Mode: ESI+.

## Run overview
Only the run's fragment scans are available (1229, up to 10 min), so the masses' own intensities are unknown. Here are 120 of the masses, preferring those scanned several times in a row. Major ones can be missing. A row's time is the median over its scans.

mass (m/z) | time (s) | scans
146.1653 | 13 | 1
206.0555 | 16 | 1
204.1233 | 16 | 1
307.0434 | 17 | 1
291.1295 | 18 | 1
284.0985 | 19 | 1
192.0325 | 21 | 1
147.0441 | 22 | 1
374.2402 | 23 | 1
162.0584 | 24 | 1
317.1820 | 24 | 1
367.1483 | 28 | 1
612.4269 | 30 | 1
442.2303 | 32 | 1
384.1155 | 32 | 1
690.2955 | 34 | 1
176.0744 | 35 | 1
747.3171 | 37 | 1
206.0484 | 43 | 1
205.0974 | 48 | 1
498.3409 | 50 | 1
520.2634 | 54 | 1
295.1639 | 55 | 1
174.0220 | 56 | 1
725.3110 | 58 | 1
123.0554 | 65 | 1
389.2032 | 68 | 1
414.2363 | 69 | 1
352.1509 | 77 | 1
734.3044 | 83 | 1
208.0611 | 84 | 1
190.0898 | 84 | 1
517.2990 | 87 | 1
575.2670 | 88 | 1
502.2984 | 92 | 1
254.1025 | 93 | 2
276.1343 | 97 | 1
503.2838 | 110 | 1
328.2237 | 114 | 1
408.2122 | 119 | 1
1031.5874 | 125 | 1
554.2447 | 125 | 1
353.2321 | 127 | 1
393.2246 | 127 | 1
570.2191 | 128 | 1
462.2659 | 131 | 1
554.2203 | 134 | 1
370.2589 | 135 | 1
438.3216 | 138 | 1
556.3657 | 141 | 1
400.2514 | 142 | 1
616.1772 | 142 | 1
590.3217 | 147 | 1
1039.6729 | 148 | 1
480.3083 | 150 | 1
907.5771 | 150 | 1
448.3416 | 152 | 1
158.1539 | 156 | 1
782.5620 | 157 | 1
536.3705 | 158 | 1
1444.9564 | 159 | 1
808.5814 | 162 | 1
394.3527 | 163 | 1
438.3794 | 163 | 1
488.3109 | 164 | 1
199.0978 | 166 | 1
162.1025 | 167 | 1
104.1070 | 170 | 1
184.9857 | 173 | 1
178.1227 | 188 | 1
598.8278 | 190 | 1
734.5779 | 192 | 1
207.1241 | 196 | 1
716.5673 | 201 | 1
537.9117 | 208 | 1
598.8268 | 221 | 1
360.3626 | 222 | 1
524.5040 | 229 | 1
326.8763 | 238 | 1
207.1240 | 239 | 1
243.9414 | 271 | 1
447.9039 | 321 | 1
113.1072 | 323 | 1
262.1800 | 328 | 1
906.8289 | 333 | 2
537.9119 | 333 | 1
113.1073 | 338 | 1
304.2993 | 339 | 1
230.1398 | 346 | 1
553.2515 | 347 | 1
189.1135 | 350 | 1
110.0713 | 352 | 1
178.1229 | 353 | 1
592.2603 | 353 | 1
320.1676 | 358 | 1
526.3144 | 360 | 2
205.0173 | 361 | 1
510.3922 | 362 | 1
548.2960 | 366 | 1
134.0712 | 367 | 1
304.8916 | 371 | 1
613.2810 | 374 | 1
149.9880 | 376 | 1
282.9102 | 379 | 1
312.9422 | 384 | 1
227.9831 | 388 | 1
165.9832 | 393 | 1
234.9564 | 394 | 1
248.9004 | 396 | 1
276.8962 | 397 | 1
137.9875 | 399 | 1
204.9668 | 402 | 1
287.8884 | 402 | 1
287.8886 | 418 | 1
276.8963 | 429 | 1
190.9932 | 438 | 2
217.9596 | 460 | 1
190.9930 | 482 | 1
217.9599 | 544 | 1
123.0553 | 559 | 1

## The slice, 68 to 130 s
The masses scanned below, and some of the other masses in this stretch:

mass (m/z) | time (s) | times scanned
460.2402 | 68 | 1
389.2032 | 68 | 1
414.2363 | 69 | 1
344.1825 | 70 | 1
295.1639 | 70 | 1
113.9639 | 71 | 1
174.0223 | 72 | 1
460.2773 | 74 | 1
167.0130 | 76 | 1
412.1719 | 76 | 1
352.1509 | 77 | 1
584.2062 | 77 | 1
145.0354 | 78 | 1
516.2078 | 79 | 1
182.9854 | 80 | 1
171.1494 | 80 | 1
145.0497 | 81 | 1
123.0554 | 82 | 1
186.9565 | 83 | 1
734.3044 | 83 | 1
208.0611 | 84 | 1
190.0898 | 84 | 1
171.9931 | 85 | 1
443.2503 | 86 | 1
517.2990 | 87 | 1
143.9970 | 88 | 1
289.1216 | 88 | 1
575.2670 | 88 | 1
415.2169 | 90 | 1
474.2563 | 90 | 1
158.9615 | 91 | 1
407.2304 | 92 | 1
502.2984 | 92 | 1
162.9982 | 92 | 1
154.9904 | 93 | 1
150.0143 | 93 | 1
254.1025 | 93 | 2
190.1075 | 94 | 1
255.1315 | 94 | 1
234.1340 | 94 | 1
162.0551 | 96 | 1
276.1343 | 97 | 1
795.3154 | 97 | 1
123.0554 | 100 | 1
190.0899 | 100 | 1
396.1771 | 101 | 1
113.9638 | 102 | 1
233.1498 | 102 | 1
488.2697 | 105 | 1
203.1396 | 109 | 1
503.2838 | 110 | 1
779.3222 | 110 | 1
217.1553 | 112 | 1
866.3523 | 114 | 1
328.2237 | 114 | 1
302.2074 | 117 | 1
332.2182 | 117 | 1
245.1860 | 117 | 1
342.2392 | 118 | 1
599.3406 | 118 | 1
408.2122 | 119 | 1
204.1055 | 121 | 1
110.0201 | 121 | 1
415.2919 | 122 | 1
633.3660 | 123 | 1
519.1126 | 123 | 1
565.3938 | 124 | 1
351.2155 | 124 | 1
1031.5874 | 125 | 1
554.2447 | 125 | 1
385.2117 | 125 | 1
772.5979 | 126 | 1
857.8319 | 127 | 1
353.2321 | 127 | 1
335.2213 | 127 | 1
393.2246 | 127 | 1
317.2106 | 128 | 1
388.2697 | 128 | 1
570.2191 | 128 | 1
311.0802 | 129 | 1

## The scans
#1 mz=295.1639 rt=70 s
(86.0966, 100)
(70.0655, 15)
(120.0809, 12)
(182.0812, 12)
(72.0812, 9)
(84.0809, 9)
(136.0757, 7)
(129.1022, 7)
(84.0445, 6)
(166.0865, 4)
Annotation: C15H23N2O4+; most likely C15H22N2O4 as [M+H]+. No structure assigned.
Fragment ions: 70.0655: C4H8N+; 72.0812: C4H10N+; 84.0445: C4H6NO+; 84.0809: C5H10N+; 86.0966: C5H12N+; 120.0809: C8H10N+; 129.1022: C6H13N2O+; 136.0757: C8H10NO+; 166.0865: C9H12NO2+; 182.0812: C9H12NO3+
Structure candidates for C15H22N2O4 [M+H]+, most likely first: Ile-Tyr, CCC(C)C(N)C(=O)NC(Cc1ccc(O)cc1)C(=O)O 0.27; H-Leu-Tyr-OH, CC(C)CC(N)C(=O)NC(Cc1ccc(O)cc1)C(=O)O 0.11; not listed 0.62

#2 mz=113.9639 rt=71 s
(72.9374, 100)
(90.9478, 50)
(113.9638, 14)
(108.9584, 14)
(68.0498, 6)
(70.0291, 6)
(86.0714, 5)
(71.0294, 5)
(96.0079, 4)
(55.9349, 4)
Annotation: Likely iron adduct ion: FeC2H4NO+.

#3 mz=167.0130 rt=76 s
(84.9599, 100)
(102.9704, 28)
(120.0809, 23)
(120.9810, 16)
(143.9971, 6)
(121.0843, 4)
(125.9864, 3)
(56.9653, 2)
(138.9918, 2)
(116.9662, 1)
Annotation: Likely calcium adduct ion: CaC5H7N2O2+.

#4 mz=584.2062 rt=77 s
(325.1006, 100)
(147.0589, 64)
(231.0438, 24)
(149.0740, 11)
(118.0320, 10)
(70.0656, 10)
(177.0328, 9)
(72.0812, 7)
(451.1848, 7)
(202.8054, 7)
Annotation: Ion formula probably C21H38N5O10S2+.
Fragment ions: 70.0656: C4H8N+; 72.0812: C4H10N+; 118.0320: C4H8NOS+; 147.0589: C5H11N2OS+; 149.0740: C5H13N2OS+
Structure candidates for C21H37N5O10S2 [M+H]+, most likely first: CC(C)(CO)C(O)C(=O)NCCC(=O)NCCSSCC(NC(=O)CCC(N)C(=O)O)C(=O)NCC(=O)O (in silico) 0.20; not listed 0.80

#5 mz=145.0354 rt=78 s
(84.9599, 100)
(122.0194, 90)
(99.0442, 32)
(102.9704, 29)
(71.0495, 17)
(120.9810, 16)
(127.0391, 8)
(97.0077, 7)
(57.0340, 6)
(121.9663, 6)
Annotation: By mass alone: 99.0442 C5H7O2+, 71.0495 C4H7O+. No formula scored well. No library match.

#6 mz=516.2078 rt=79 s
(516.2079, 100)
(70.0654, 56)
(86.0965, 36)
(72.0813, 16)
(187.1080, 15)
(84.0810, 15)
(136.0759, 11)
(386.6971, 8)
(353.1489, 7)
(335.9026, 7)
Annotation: By mass alone: 136.0759 C8H10NO+, 86.0965 C5H12N+, 84.0810 C5H10N+, 72.0813 C4H10N+, 70.0654 C4H8N+. Often a marker: 136.0759 (tyrosine immonium), 86.0965 (leucine or isoleucine immonium), 84.0810 (lysine or pipecolate immonium); isomers are possible. No formula scored well. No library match.

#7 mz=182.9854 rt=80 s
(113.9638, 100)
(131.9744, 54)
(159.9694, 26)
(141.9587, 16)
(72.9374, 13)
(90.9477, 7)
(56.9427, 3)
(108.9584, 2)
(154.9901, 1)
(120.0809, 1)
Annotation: Likely inorganic or metal-containing ion.

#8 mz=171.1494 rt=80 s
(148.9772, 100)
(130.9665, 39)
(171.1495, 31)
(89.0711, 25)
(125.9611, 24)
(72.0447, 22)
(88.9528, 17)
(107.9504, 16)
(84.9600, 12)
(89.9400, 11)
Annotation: Ion formula probably C9H19N2O+. Much of the strong signal is not assigned to this ion.

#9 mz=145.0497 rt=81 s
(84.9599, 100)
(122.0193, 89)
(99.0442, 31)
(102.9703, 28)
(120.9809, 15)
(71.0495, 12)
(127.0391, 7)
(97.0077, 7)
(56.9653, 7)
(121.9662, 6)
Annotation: Ion formula probably C6H9O4+. Possibly formed in the source. Much of the strong signal is not assigned to this ion.

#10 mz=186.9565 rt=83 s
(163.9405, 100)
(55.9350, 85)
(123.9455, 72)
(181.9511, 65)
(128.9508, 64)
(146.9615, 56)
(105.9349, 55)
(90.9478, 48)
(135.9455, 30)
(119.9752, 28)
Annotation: Likely inorganic or metal-containing ion.

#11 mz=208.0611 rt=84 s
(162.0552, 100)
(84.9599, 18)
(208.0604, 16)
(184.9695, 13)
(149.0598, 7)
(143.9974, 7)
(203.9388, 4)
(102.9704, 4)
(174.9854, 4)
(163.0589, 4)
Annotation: Likely calcium adduct ion: CaC4H14N3O4+.

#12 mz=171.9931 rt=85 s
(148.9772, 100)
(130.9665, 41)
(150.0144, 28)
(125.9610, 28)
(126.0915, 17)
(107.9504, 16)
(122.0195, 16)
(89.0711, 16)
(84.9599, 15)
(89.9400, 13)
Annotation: Likely inorganic or metal-containing ion.

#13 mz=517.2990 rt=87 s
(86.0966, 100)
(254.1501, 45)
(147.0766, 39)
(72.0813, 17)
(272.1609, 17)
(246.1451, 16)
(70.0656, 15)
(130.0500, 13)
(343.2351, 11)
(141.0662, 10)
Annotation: Ion formula probably C22H41N6O8+. Class: Carboxylic acids and derivatives.
Fragment ions: 70.0656: C4H8N+; 72.0813: C4H10N+; 86.0966: C5H12N+; 130.0500: C5H8NO3+; 141.0662: C6H9N2O2+; 147.0766: C5H11N2O3+; 246.1451: C10H20N3O4+; 254.1501: C12H20N3O3+; 272.1609: C12H22N3O4+; 343.2351: C16H31N4O4+

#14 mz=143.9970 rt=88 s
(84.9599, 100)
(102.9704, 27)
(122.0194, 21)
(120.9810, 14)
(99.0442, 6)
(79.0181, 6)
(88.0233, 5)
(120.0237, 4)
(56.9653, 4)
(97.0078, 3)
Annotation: Likely inorganic or metal-containing ion.

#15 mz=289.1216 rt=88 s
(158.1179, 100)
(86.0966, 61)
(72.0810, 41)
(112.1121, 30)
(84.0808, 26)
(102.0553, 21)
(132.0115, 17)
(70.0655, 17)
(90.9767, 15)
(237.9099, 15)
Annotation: By mass alone: 158.1179 C8H16NO2+, 112.1121 C7H14N+, 102.0553 C4H8NO2+, 86.0966 C5H12N+, 84.0808 C5H10N+, 72.0810 C4H10N+, 70.0655 C4H8N+. Often a marker: 86.0966 (leucine or isoleucine immonium), 84.0808 (lysine or pipecolate immonium), 70.0655 (proline immonium); isomers are possible. Formula candidates: C12H21N2O4S+, score 0.46. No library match.

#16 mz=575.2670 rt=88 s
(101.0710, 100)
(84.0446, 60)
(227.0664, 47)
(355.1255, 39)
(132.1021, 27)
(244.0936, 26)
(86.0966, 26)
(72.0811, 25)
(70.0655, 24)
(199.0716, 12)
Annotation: C23H39N6O11+; most likely C23H38N6O11 as [M+H]+. No structure assigned.
Fragment ions: 70.0655: C4H8N+; 72.0811: C4H10N+; 84.0446: C4H6NO+; 86.0966: C5H12N+; 101.0710: C4H9N2O+; 132.1021: C6H14NO2+; 199.0716: C8H11N2O4+; 227.0664: C9H11N2O5+; 244.0936: C9H14N3O5+; 355.1255: C14H19N4O7+

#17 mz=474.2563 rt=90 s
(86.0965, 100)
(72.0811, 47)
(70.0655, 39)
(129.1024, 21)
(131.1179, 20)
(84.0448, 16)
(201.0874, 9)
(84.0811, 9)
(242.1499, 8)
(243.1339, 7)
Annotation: C20H36N5O8+; most likely C20H35N5O8 as [M+H]+. No structure assigned.
Fragment ions: 70.0655: C4H8N+; 72.0811: C4H10N+; 84.0448: C4H6NO+; 84.0811: C5H10N+; 86.0965: C5H12N+; 129.1024: C6H13N2O+; 131.1179: C6H15N2O+; 201.0874: C8H13N2O4+; 242.1499: C11H20N3O3+; 243.1339: C11H19N2O4+

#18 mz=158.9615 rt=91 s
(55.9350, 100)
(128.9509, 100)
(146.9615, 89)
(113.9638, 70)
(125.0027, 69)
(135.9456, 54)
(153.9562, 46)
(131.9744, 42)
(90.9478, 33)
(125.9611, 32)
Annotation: Likely salt cluster ion.

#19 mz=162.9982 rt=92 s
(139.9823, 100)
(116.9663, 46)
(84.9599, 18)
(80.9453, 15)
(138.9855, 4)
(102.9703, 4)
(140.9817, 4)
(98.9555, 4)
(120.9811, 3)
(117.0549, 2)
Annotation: Likely inorganic or metal-containing ion. A better scan would help confirm this.

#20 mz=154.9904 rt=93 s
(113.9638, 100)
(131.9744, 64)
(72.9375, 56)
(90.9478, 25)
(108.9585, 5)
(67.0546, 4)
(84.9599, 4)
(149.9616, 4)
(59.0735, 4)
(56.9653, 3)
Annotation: Likely inorganic or metal-containing ion.

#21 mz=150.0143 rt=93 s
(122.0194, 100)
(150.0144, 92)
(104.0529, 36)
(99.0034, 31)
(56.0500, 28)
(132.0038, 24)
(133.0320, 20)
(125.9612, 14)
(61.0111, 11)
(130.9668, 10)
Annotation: Losses from the precursor: H2O to 132.0038, CO to 122.0194. No formula scored well. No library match.

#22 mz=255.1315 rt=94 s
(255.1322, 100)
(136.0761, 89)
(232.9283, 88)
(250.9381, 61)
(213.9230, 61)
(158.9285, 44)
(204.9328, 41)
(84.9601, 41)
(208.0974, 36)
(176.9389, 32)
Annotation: Ion formula C10H20N2NaO4+; adduct and structure open. This ion alone may not settle the call. Much of the strong signal is not assigned to this ion.

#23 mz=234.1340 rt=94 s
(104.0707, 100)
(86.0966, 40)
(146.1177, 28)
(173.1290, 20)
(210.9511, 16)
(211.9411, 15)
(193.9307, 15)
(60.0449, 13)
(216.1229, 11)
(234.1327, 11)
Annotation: C10H20NO5+; most likely C10H19NO5 as [M+H]+. No structure assigned. Class: Carboxylic acids and derivatives. A better scan would help confirm this.
Fragment ions: 60.0449: C2H6NO+; 86.0966: C5H12N+; 104.0707: C4H10NO2+; 146.1177: C7H16NO2+ (C3H4O3 lost); 216.1229: C10H18NO4+ (H2O lost); 234.1327: precursor
Structure candidates for C10H19NO5 [M+H]+, most likely first: Methyl pantothenate, COC(=O)CCNC(=O)C(O)C(C)(C)CO 0.50; not listed 0.50

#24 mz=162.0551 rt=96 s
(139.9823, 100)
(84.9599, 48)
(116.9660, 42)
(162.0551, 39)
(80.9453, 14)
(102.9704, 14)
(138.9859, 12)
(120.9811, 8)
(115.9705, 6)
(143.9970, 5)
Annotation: Likely magnesium adduct ion: MgC3H12N3OS+.

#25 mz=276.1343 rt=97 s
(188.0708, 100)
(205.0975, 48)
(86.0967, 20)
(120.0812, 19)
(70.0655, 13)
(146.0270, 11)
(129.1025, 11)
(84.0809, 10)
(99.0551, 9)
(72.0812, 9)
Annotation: [M+H]+ of C14H17N3O3; a weak lead is Alanyl-tryptophan, CC(N)C(=O)NC(Cc1c[nH]c2ccccc12)C(=O)O or something close to it. Class: Carboxylic acids and derivatives.
Fragment ions: 70.0655: C4H8N+; 72.0812: C4H10N+; 84.0809: C5H10N+; 86.0967: C5H12N+; 99.0551: C4H7N2O+; 120.0812: C8H10N+; 129.1025: C6H13N2O+; 188.0708: C11H10NO2+ (C3H8N2O lost); 205.0975: C11H13N2O2+ (C3H5NO lost)

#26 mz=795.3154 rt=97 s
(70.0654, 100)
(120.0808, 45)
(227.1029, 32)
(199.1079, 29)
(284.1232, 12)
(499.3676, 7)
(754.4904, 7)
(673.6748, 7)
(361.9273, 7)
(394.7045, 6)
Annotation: By mass alone: 120.0808 C8H10N+, 70.0654 C4H8N+. Often a marker: 120.0808 (phenylalanine immonium), 70.0654 (proline immonium); isomers are possible. No formula scored well. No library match.

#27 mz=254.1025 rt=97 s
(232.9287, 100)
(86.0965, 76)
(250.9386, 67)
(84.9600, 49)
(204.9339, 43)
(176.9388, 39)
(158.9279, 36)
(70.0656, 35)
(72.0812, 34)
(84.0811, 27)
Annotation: Ion formula C12H16NO5+; adduct and structure open. A better scan would help confirm this. Much of the strong signal is not assigned to this ion.

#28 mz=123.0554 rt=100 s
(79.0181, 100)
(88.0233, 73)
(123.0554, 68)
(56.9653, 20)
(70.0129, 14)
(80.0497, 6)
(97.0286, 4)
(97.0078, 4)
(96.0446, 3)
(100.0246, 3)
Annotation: C6H7N2O+; most likely C6H6N2O as [M+H]+. No structure assigned.

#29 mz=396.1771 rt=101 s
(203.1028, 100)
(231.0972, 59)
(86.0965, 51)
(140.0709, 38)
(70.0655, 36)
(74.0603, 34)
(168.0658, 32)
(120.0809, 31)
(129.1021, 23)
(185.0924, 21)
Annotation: [M+H]+ of C18H25N3O7; a weak lead is Thr-Glu-Phe, CC(O)C(N)C(=O)NC(CCC(=O)O)C(=O)NC(Cc1ccccc1)C(=O)O or something close to it. Class: Carboxylic acids and derivatives.
Fragment ions: 70.0655: C4H8N+; 74.0603: C3H8NO+; 86.0965: C5H12N+; 120.0809: C8H10N+; 129.1021: C6H13N2O+; 140.0709: C7H10NO2+; 168.0658: C8H10NO3+; 185.0924: C8H13N2O3+; 203.1028: C8H15N2O4+; 231.0972: C9H15N2O5+

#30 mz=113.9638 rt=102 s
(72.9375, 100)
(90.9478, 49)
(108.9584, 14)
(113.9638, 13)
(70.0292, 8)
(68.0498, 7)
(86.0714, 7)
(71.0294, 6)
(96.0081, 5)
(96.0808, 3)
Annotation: Likely iron adduct ion: FeC2H4NO+.

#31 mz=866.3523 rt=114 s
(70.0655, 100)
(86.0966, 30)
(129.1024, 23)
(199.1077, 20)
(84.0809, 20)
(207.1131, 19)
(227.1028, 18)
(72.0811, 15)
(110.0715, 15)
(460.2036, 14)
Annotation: By mass alone: 129.1024 C6H13N2O+, 110.0715 C5H8N3+, 86.0966 C5H12N+, 84.0809 C5H10N+, 72.0811 C4H10N+, 70.0655 C4H8N+. Often a marker: 86.0966 (leucine or isoleucine immonium), 84.0809 (lysine or pipecolate immonium), 70.0655 (proline immonium); isomers are possible. No formula scored well. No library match.

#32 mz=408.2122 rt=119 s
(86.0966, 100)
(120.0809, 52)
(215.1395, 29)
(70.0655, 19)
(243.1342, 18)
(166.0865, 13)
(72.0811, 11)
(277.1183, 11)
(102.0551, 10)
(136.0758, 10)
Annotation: [M+H]+ of C20H29N3O6; a weak lead is Ile-Glu-Phe, CCC(C)C(N)C(=O)NC(CCC(=O)O)C(=O)NC(Cc1ccccc1)C(=O)O or something close to it.
Fragment ions: 70.0655: C4H8N+; 72.0811: C4H10N+; 86.0966: C5H12N+; 102.0551: C4H8NO2+; 120.0809: C8H10N+; 136.0758: C8H10NO+; 166.0865: C9H12NO2+; 215.1395: C10H19N2O3+; 243.1342: C11H19N2O4+; 277.1183: C14H17N2O4+
Structure candidates for C20H29N3O6 [M+H]+, most likely first: Ile-Glu-Phe, CCC(C)C(N)C(=O)NC(CCC(=O)O)C(=O)NC(Cc1ccccc1)C(=O)O 0.34; Leu-Glu-Phe, CC(C)CC(N)C(=O)NC(CCC(=O)O)C(=O)NC(Cc1ccccc1)C(=O)O 0.09; Glu-Ile-Phe, CCC(C)C(NC(=O)C(N)CCC(=O)O)C(=O)NC(Cc1ccccc1)C(=O)O 0.04; not listed 0.53

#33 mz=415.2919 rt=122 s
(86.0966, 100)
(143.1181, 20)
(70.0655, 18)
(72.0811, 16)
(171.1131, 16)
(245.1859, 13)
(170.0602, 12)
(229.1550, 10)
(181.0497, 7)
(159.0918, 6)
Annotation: [M+H]+ of C20H38N4O5; a weak lead is CC(C)CC(NC(=O)C(CC(C)C)NC(=O)C(NC(=O)C(C)N)C(C)C)C(=O)O or something close to it. Class: Polypeptides.
Fragment ions: 70.0655: C4H8N+; 72.0811: C4H10N+; 86.0966: C5H12N+; 143.1181: C7H15N2O+; 159.0918: C10H11N2+; 170.0602: C11H8NO+; 171.1131: C8H15N2O2+; 181.0497: C9H9O4+; 229.1550: C11H21N2O3+; 245.1859: C12H25N2O3+

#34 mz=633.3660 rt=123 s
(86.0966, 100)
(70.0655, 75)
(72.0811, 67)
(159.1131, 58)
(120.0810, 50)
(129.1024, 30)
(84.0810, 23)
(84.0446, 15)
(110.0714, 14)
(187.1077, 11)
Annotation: By mass alone: 159.1131 C7H15N2O2+, 129.1024 C6H13N2O+, 120.0810 C8H10N+, 110.0714 C5H8N3+, 86.0966 C5H12N+, 84.0810 C5H10N+, 84.0446 C4H6NO+, 72.0811 C4H10N+, 70.0655 C4H8N+. Often a marker: 120.0810 (phenylalanine immonium), 84.0810 (lysine or pipecolate immonium), 84.0446 (glutamate or glutamine fragment); isomers are possible. No formula scored well. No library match.

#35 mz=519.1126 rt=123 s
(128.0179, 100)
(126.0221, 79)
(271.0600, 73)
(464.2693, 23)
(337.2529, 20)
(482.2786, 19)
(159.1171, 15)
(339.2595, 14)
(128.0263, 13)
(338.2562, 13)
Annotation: By mass alone: 159.1171 C12H15+. No formula scored well. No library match.

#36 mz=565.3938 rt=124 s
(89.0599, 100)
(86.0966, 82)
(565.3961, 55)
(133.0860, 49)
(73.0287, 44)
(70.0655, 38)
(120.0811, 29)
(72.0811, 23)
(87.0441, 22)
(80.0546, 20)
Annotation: By mass alone: 133.0860 C6H13O3+, 120.0811 C8H10N+, 89.0599 C4H9O2+, 87.0441 C4H7O2+, 86.0966 C5H12N+, 73.0287 C3H5O2+, 72.0811 C4H10N+, 70.0655 C4H8N+. Often a marker: 133.0860 (polyethylene glycol unit), 120.0811 (phenylalanine immonium), 89.0599 (polyethylene glycol unit); isomers are possible. Formula candidates: C30H53N4O6+, score 0.11. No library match.

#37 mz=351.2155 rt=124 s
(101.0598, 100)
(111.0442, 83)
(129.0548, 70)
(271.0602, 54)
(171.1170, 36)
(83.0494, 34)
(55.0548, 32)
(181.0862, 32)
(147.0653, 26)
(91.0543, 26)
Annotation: Level 2: C20H30O5 | [M+H]+ | CCC=CCC(O)C=CC1C(O)CC2OC(=CCCCC(=O)O)CC21. Class: Organic acids and derivatives / Hydroxy acids and derivatives.
Fragment ions: 55.0548: C4H7+ from *C=CCC; 83.0494: C5H7O+; 91.0543: C7H7+; 101.0598: C5H9O2+; 111.0442: C6H7O2+; 129.0548: C6H9O3+; 147.0653: C6H11O4+; 171.1170: C13H15+; 181.0862: C10H13O3+

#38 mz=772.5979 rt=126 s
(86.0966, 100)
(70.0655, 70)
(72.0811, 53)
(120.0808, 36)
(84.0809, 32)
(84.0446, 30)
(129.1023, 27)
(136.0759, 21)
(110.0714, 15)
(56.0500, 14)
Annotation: By mass alone: 136.0759 C8H10NO+, 129.1023 C6H13N2O+, 120.0808 C8H10N+, 110.0714 C5H8N3+, 86.0966 C5H12N+, 84.0809 C5H10N+, 84.0446 C4H6NO+, 72.0811 C4H10N+, 70.0655 C4H8N+, 56.0500 C3H6N+. Often a marker: 136.0759 (tyrosine immonium), 120.0808 (phenylalanine immonium), 110.0714 (histidine immonium); isomers are possible. No formula scored well. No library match.

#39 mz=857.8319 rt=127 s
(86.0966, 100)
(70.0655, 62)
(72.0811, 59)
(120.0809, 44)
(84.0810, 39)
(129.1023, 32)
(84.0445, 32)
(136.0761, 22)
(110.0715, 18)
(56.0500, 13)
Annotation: By mass alone: 136.0761 C8H10NO+, 129.1023 C6H13N2O+, 120.0809 C8H10N+, 110.0715 C5H8N3+, 86.0966 C5H12N+, 84.0810 C5H10N+, 84.0445 C4H6NO+, 72.0811 C4H10N+, 70.0655 C4H8N+, 56.0500 C3H6N+. Often a marker: 136.0761 (tyrosine immonium), 120.0809 (phenylalanine immonium), 110.0715 (histidine immonium); isomers are possible. No formula scored well. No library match.

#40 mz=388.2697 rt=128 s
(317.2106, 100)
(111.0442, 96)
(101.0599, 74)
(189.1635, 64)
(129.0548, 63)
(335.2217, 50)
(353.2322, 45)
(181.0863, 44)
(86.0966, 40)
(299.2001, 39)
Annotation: Ion formula C20H38NO6+; adduct and structure open.
Fragment ions: 101.0599: C5H9O2+; 111.0442: C6H7O2+; 129.0548: C6H9O3+; 181.0863: C10H13O3+; 189.1635: C14H21+; 299.2001: C20H27O2+; 317.2106: C20H29O3+; 335.2217: C20H31O4+ (2 H2O + NH3 lost); 353.2322: C20H33O5+ (H2O + NH3 lost)

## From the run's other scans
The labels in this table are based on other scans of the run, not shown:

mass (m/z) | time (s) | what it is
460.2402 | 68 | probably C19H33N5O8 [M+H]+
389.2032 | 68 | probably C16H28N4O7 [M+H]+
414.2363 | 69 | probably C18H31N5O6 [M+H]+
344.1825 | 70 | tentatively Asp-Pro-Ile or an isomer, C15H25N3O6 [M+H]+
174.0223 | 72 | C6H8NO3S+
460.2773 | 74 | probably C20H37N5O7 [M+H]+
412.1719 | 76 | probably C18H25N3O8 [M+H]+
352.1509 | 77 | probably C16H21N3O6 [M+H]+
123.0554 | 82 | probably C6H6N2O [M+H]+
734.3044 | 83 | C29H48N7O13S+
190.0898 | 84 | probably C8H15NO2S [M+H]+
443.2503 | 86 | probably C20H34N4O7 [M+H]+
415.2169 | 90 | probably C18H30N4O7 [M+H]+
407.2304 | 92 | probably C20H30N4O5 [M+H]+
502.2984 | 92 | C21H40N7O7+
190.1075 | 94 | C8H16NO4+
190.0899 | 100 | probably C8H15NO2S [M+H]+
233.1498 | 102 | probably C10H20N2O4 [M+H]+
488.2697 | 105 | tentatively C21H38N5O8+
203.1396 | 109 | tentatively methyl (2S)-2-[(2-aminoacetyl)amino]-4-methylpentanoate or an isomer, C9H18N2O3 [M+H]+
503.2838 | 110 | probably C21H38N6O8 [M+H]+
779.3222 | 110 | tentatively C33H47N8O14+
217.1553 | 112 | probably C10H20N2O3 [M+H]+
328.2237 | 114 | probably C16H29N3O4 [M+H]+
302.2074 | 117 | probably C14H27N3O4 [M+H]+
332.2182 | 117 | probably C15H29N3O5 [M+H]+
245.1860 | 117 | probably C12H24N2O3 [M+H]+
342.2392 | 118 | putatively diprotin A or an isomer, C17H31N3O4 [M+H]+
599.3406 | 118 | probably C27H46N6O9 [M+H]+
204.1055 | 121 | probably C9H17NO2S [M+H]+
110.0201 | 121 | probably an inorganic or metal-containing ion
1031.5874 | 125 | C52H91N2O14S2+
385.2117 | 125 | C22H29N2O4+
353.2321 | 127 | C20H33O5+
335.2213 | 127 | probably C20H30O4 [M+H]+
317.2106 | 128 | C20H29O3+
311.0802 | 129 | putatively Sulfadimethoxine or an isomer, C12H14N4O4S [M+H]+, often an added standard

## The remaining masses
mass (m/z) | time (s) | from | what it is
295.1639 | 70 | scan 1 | probably C15H22N2O4 [M+H]+
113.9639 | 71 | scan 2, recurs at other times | probably an iron adduct ion (perhaps background, or a peak's tail)
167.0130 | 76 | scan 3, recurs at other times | probably a calcium adduct ion (perhaps background, or a peak's tail)
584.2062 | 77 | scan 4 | tentatively C21H38N5O10S2+
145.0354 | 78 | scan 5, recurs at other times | unlabelled (perhaps background, or a peak's tail)
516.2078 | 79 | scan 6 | unlabelled
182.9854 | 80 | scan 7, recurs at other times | probably an inorganic or metal-containing ion (perhaps background, or a peak's tail)
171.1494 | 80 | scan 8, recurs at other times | tentatively C9H19N2O+ (the spectrum may be mixed) (perhaps background, or a peak's tail)
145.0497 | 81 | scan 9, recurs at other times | tentatively C6H9O4+ (the spectrum may be mixed) (perhaps background, or a peak's tail)
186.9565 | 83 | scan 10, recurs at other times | probably an inorganic or metal-containing ion (perhaps background, or a peak's tail)
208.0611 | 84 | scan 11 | probably a calcium adduct ion
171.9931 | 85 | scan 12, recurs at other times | probably an inorganic or metal-containing ion (perhaps background, or a peak's tail)
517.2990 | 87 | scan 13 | tentatively C22H41N6O8+
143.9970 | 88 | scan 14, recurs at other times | probably an inorganic or metal-containing ion (perhaps background, or a peak's tail)
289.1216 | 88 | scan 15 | unlabelled
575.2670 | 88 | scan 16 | probably C23H38N6O11 [M+H]+
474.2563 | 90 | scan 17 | probably C20H35N5O8 [M+H]+
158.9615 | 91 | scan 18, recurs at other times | probably a salt cluster ion (perhaps background, or a peak's tail)
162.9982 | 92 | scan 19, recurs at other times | probably an inorganic or metal-containing ion (perhaps background, or a peak's tail)
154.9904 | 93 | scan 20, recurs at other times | probably an inorganic or metal-containing ion (perhaps background, or a peak's tail)
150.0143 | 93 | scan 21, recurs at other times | unlabelled (perhaps background, or a peak's tail)
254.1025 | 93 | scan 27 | probably C12H16NO5+ (the spectrum may be mixed)
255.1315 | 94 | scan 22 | probably C10H20N2NaO4+ (the spectrum may be mixed)
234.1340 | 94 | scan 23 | probably C10H19NO5 [M+H]+
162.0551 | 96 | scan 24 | probably a magnesium adduct ion
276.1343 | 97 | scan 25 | tentatively Alanyl-tryptophan or an isomer, C14H17N3O3 [M+H]+
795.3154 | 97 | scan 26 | unlabelled
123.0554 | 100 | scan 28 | probably C6H6N2O [M+H]+
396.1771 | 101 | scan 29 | tentatively Thr-Glu-Phe or an isomer, C18H25N3O7 [M+H]+
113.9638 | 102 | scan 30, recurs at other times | probably an iron adduct ion (perhaps background, or a peak's tail)
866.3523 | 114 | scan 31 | unlabelled
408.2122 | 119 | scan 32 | tentatively Ile-Glu-Phe or an isomer, C20H29N3O6 [M+H]+
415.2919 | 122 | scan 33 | tentatively CC(C)CC(NC(=O)C(CC(C)C)NC(=O)C(NC(=O)C(C)N)C(C)C)C(=O)O or an isomer, C20H38N4O5 [M+H]+
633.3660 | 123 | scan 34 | unlabelled
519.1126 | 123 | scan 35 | unlabelled
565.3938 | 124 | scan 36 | unlabelled
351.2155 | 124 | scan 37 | putatively CCC=CCC(O)C=CC1C(O)CC2OC(=CCCCC(=O)O)CC21, C20H30O5 [M+H]+
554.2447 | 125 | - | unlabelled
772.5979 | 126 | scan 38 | unlabelled
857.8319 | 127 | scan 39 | unlabelled
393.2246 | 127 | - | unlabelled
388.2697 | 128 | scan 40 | C20H38NO6+
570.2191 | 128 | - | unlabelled